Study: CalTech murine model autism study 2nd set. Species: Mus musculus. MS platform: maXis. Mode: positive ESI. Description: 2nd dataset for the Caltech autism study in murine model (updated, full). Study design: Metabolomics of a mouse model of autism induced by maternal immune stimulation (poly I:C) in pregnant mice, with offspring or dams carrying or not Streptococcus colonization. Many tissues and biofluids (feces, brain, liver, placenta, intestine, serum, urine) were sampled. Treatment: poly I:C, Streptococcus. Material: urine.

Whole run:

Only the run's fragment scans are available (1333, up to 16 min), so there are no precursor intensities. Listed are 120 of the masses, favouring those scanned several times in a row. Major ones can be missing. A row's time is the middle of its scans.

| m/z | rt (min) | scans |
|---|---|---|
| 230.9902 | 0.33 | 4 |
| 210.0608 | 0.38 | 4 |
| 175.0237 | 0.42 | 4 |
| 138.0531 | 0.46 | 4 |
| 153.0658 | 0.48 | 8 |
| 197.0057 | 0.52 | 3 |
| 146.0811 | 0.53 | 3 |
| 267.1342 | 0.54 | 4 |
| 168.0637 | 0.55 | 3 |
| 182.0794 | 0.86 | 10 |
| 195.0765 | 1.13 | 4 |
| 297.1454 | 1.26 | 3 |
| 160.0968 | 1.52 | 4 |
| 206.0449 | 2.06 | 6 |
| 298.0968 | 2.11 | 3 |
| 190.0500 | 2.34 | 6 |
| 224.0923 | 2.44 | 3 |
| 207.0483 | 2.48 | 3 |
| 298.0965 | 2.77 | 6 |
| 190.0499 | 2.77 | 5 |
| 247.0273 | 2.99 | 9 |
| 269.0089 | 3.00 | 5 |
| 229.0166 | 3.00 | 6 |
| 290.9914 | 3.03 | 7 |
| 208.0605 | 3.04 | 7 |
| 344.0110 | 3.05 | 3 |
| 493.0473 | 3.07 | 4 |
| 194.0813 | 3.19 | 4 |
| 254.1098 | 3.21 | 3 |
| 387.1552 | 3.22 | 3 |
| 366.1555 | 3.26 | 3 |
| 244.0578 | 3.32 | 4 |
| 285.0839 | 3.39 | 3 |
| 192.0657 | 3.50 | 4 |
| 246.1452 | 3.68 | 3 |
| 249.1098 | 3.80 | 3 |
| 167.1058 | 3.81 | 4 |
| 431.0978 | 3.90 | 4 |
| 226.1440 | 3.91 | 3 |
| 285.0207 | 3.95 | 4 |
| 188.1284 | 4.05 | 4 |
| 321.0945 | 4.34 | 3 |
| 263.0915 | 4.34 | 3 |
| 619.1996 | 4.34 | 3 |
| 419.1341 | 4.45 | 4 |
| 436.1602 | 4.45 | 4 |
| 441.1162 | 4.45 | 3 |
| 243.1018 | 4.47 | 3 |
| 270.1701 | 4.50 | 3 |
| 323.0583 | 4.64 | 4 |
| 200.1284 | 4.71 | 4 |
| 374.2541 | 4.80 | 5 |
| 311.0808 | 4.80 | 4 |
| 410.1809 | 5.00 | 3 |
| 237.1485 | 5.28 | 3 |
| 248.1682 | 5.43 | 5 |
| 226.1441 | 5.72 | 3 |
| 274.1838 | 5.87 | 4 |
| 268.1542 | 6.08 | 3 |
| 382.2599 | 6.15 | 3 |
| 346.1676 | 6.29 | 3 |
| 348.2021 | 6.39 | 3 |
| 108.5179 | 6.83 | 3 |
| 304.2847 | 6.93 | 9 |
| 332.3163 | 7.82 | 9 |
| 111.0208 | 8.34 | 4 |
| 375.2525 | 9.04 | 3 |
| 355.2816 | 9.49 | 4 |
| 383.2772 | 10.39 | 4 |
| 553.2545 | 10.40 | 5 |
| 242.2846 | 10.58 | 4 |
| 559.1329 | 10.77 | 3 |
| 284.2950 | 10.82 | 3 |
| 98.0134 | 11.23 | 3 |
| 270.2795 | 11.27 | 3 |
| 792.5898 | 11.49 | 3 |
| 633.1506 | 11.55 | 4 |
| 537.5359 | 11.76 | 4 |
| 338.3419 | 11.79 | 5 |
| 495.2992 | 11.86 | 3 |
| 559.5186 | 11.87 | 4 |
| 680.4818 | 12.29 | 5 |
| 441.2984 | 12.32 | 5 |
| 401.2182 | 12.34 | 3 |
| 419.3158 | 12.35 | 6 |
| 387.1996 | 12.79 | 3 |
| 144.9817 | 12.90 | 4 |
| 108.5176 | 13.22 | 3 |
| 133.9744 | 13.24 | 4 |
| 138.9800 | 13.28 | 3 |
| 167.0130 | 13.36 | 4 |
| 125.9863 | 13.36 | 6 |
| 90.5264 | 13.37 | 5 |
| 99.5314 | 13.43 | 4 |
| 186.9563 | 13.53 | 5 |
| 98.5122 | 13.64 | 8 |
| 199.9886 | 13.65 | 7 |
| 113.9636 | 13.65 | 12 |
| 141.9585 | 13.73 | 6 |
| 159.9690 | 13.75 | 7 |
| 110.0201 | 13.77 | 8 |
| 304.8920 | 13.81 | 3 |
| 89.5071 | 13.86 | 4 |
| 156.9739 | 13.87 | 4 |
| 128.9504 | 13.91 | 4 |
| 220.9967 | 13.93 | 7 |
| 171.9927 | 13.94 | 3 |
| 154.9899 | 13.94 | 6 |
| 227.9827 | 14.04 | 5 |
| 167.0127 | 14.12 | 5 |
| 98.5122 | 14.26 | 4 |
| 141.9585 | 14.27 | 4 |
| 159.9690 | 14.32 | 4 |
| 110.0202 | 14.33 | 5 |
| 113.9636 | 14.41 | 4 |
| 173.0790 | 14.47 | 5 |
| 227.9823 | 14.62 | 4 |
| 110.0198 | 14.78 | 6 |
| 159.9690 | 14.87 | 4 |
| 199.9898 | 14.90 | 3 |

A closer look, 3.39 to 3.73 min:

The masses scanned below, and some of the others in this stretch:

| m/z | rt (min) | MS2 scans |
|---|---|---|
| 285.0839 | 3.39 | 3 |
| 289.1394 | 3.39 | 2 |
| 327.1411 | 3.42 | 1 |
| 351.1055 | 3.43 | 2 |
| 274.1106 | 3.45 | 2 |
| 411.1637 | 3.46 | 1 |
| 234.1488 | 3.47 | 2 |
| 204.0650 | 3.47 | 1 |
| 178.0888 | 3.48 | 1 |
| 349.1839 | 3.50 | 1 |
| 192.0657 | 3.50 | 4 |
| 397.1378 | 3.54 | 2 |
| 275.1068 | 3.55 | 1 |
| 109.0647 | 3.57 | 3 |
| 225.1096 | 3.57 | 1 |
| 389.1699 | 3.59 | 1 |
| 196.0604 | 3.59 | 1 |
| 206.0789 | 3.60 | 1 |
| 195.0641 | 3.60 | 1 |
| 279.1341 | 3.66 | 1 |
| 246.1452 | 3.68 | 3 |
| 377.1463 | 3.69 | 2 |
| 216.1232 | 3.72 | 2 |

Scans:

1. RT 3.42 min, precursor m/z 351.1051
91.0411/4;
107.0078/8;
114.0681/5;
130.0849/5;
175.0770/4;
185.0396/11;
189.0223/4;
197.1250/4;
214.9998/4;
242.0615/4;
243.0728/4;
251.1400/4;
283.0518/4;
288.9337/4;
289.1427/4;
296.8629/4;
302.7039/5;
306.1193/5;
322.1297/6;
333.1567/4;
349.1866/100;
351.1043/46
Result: Best ion formula, uncertain: C15H20NaO8+. This scan alone may not settle the call. Much of the strong signal is not assigned to this ion.

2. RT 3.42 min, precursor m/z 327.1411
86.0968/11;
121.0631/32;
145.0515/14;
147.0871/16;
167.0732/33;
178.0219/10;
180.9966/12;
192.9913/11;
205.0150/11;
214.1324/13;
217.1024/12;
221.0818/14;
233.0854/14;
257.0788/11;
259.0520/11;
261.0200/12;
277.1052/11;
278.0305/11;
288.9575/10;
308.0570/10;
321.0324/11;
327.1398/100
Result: No annotation.

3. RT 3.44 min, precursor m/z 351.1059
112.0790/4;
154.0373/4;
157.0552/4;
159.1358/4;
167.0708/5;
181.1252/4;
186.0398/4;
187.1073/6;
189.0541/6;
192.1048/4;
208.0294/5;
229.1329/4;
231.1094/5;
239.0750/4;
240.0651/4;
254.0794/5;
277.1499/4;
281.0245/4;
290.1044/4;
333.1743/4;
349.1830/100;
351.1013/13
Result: Best ion formula, uncertain: C15H20NaO8+. This scan alone may not settle the call. Much of the strong signal is not assigned to this ion.

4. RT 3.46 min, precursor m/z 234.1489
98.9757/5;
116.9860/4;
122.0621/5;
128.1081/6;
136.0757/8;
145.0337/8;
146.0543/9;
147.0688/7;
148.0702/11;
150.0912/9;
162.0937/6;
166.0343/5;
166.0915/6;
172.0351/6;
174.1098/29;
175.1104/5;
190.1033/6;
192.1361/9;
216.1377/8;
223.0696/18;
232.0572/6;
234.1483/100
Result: Best ion formula, uncertain: C14H20NO2+.

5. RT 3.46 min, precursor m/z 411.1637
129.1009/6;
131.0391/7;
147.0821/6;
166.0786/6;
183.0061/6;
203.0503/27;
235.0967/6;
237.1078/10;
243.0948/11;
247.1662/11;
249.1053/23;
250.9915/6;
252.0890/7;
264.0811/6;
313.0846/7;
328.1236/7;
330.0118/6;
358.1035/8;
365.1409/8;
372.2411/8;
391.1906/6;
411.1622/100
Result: No confident match or formula.

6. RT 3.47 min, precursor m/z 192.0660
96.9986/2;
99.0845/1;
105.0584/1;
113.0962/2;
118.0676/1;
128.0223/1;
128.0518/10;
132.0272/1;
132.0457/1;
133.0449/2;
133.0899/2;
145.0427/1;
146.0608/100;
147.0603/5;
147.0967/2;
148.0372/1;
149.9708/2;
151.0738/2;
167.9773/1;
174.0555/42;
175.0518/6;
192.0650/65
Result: Tentatively (2-oxo-2,3-dihydro-1H-indol-3-yl)acetic acid, O=C(O)CC1C(O)=Nc2ccccc21 (C10H9NO3, [M+H]+). This scan alone may not settle the call. (p = 0.55).
Peak assignments: 146.0608 C9H8NO+ loss of CH2O2; 174.0555 C10H8NO2+ loss of H2O; 192.0650 precursor
Candidates for C10H9NO3 [M+H]+, with the chance of each: (2-oxo-2,3-dihydro-1H-indol-3-yl)acetic acid, O=C(O)CC1C(O)=Nc2ccccc21, p=55%; 5-hydroxyindole-3-acetic acid, O=C(O)Cc1c[nH]c2ccc(O)cc12, p=4%; other, p=41%

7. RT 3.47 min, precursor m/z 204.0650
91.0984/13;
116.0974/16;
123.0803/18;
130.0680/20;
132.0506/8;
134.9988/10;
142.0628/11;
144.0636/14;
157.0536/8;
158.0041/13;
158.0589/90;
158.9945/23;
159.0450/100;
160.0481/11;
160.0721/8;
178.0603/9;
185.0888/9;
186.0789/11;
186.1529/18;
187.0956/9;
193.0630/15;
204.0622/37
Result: Ion formula C11H10NO3+; adduct and structure open.

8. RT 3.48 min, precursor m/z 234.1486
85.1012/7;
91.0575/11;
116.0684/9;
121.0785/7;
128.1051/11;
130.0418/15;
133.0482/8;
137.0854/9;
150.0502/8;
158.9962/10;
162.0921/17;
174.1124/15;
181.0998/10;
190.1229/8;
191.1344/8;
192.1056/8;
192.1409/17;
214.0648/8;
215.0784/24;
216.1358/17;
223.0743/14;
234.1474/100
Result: Best ion formula, uncertain: C14H20NO2+.

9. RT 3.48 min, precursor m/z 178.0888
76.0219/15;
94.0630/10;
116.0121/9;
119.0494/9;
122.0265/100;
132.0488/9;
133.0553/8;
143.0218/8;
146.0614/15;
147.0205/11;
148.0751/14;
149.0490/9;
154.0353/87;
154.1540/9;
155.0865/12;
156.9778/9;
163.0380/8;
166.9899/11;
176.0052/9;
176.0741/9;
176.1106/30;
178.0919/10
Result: Neutral losses: CH4O to 146.0614, C4H8 to 122.0265.

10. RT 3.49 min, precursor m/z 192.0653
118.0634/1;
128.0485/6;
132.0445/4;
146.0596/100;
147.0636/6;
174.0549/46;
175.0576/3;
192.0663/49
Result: [M+H]+ of C10H9NO3; a weak lead is (2-oxo-2,3-dihydro-1H-indol-3-yl)acetic acid, O=C(O)CC1C(O)=Nc2ccccc21 or something close to it. (p = 0.69).
Peak assignments: 128.0485 C9H6N+ loss of CH2O2 + H2O; 146.0596 C9H8NO+ loss of CH2O2; 174.0549 C10H8NO2+ loss of H2O; 192.0663 precursor
Candidates for C10H9NO3 [M+H]+, with the chance of each: (2-oxo-2,3-dihydro-1H-indol-3-yl)acetic acid, O=C(O)CC1C(O)=Nc2ccccc21, p=39%; 4-hydroxy-1,2-dihydroquinoline-2-carboxylic acid, O=C(O)C1C=C(O)c2ccccc2N1, p=3%; other, p=58%

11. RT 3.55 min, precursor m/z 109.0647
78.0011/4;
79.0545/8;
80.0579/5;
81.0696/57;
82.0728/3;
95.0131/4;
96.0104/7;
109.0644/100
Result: Ion formula C7H9O+; adduct and structure open. This scan alone may not settle the call. (p = 0.91).
Peak assignments: 79.0545 C6H7+ loss of CH2O; 81.0696 C6H9+ loss of CO; 109.0644 precursor

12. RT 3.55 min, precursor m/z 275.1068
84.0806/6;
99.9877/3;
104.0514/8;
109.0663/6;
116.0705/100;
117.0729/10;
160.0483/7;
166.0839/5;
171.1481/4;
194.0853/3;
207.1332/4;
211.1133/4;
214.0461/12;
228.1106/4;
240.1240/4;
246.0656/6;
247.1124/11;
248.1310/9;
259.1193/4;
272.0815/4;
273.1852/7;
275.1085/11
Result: Neutral losses: CO to 247.1124. Ranked ion formulas (unconfirmed): C11H19N2O4S+ 0.11.

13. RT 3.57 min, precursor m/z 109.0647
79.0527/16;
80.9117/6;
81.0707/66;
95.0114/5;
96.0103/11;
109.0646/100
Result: Ion formula C7H9O+; adduct and structure open. This scan alone may not settle the call. (p = 0.90).
Peak assignments: 81.0707 C6H9+ loss of CO; 109.0646 precursor

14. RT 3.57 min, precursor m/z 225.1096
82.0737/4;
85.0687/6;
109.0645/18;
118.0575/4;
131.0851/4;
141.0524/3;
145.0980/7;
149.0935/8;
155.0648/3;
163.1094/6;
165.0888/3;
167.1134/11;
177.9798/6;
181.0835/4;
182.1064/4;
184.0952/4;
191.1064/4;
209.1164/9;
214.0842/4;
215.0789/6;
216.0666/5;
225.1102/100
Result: Best ion formula, uncertain: C10H18NaO4+.

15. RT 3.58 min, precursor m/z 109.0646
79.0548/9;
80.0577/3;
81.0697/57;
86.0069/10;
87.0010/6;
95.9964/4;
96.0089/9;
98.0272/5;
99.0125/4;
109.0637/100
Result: Best ion formula, uncertain: C7H9O+. This scan alone may not settle the call. (p = 0.90).
Peak assignments: 79.0548 C6H7+ loss of CH2O; 81.0697 C6H9+ loss of CO; 109.0637 precursor

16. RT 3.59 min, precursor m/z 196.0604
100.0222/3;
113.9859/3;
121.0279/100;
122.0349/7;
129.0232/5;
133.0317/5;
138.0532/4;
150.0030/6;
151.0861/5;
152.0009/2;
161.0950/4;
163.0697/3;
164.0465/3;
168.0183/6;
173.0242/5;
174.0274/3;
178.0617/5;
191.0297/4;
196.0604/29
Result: Ion formula C9H10NO4+; adduct and structure open. (p = 0.91).
Peak assignments: 121.0279 C7H5O2+ loss of C2H5NO2; 196.0604 precursor

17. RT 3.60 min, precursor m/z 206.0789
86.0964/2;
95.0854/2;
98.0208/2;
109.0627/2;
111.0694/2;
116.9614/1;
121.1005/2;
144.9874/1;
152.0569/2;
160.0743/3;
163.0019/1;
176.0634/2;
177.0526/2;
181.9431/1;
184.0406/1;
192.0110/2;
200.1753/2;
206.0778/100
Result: Best ion formula, uncertain: C9H13NNaO3+.

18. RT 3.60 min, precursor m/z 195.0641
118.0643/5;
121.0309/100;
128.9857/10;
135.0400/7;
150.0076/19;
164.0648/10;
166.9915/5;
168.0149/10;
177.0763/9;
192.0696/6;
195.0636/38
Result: Best ion formula, uncertain: C10H11O4+. This scan alone may not settle the call. Much of the strong signal is not assigned to this ion.

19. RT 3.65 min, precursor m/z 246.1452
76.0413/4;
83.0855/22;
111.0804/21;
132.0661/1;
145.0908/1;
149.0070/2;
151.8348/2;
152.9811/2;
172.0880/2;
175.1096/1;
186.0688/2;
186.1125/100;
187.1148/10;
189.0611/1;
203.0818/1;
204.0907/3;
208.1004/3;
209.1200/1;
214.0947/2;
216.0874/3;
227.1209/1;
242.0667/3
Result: Ranked ion formulas (unconfirmed): C10H20N3O4+ 0.36.

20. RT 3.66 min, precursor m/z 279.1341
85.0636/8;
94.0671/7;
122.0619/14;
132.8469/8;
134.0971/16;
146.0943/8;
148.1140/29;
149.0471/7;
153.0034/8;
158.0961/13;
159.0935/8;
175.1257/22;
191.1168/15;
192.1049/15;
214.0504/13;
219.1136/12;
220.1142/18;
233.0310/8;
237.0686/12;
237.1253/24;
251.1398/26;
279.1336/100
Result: Neutral losses: CO to 251.1398, C2H4O2 to 219.1136.

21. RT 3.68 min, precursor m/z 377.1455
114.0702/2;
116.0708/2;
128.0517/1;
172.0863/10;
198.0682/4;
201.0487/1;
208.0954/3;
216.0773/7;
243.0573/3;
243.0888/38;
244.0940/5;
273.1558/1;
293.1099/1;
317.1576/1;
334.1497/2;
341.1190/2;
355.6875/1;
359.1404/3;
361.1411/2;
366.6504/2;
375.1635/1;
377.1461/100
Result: Tentatively Riboflavin, Cc1cc2nc3c(=O)[nH]c(=O)nc-3n(CC(O)C(O)C(O)CO)c2cc1C (C17H20N4O6, [M+H]+). (p = 0.53). Class: Pteridines and derivatives.
Peak assignments: 116.0708 C5H10NO2+; 172.0863 C10H10N3+; 198.0682 C13H10O2+•; 216.0773 C11H10N3O2+ loss of C6H11NO4; 243.0888 C12H11N4O2+ loss of C5H10O4; 377.1461 precursor
Candidates for C17H20N4O6 [M+H]+, with the chance of each: Riboflavin, Cc1cc2nc3c(=O)[nH]c(=O)nc-3n(CC(O)C(O)C(O)CO)c2cc1C, p=53%; other, p=47%

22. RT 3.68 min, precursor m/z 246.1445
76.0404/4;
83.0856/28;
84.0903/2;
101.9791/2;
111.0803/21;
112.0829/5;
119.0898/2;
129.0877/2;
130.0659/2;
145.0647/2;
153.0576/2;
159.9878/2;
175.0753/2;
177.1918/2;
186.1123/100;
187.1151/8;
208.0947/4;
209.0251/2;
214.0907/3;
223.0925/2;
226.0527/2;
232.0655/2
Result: Ranked ion formulas (unconfirmed): C10H20N3O4+ 0.22.

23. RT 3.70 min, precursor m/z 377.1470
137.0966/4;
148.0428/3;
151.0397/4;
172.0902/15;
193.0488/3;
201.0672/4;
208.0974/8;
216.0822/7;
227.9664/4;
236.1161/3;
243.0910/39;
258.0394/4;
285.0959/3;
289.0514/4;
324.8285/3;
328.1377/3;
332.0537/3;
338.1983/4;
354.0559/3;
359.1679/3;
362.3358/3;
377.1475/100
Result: Tentatively Riboflavin, Cc1cc2nc3c(=O)[nH]c(=O)nc-3n(CC(O)C(O)C(O)CO)c2cc1C (C17H20N4O6, [M+H]+). (p = 0.56).
Peak assignments: 137.0966 C9H13O+; 151.0397 C8H7O3+; 193.0488 C10H9O4+ loss of C7H12N4O2; 201.0672 C11H9N2O2+ loss of C6H12N2O4; 208.0974 C11H14NO3+ loss of C6H7N3O3; 216.0822 C16H10N+; 243.0910 C14H13NO3+•; 258.0394 C13H8NO5+ loss of C4H13N3O; 377.1475 precursor
Candidates for C17H20N4O6 [M+H]+, with the chance of each: Riboflavin, Cc1cc2nc3c(=O)[nH]c(=O)nc-3n(CC(O)C(O)C(O)CO)c2cc1C, p=56%; Cc1ccc2c(nc3c(=O)[nH]c(=O)nc-3n2CC(O)C(O)C(O)CO)c1C, p=7%; Cc1cc2nc3[nH]c(=O)n(CC(O)C(O)C(O)CO)c(=O)c3nc2cc1C, p=5%; other, p=32%

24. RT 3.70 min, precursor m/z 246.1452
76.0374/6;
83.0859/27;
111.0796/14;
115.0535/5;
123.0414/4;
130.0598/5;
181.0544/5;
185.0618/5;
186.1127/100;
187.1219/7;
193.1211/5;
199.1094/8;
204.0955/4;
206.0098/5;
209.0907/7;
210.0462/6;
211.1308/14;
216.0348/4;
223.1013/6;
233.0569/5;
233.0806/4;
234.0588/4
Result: Ranked ion formulas (unconfirmed): C10H20N3O4+ 0.30.

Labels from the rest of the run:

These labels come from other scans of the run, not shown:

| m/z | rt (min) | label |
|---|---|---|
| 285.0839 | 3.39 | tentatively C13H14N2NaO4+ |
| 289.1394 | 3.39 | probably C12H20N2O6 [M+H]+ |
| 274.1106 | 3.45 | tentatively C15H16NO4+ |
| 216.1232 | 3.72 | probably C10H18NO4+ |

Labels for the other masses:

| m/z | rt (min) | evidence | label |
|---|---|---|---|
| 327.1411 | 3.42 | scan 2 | unassigned |
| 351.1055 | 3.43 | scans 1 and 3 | tentatively C15H20NaO8+ (the spectrum may be mixed) |
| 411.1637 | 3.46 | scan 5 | unassigned |
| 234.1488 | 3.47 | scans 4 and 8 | tentatively C14H20NO2+ |
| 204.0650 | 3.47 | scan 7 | probably C11H10NO3+ |
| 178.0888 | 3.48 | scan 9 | unassigned |
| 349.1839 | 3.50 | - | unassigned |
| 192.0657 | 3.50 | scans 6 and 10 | tentatively (2-oxo-2,3-dihydro-1H-indol-3-yl)acetic acid, C10H9NO3 [M+H]+ |
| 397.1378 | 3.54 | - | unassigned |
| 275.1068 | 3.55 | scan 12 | unassigned |
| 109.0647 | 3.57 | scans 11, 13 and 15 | probably C7H9O+ |
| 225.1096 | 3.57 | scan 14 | tentatively C10H18NaO4+ |
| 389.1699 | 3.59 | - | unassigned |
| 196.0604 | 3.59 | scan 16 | C9H10NO4+ |
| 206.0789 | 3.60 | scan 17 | tentatively C9H13NNaO3+ |
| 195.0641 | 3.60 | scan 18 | tentatively C10H11O4+ (the spectrum may be mixed) |
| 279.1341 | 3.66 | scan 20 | unassigned |
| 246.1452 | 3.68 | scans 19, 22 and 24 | unassigned |
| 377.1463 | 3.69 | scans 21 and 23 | tentatively Riboflavin, C17H20N4O6 [M+H]+ |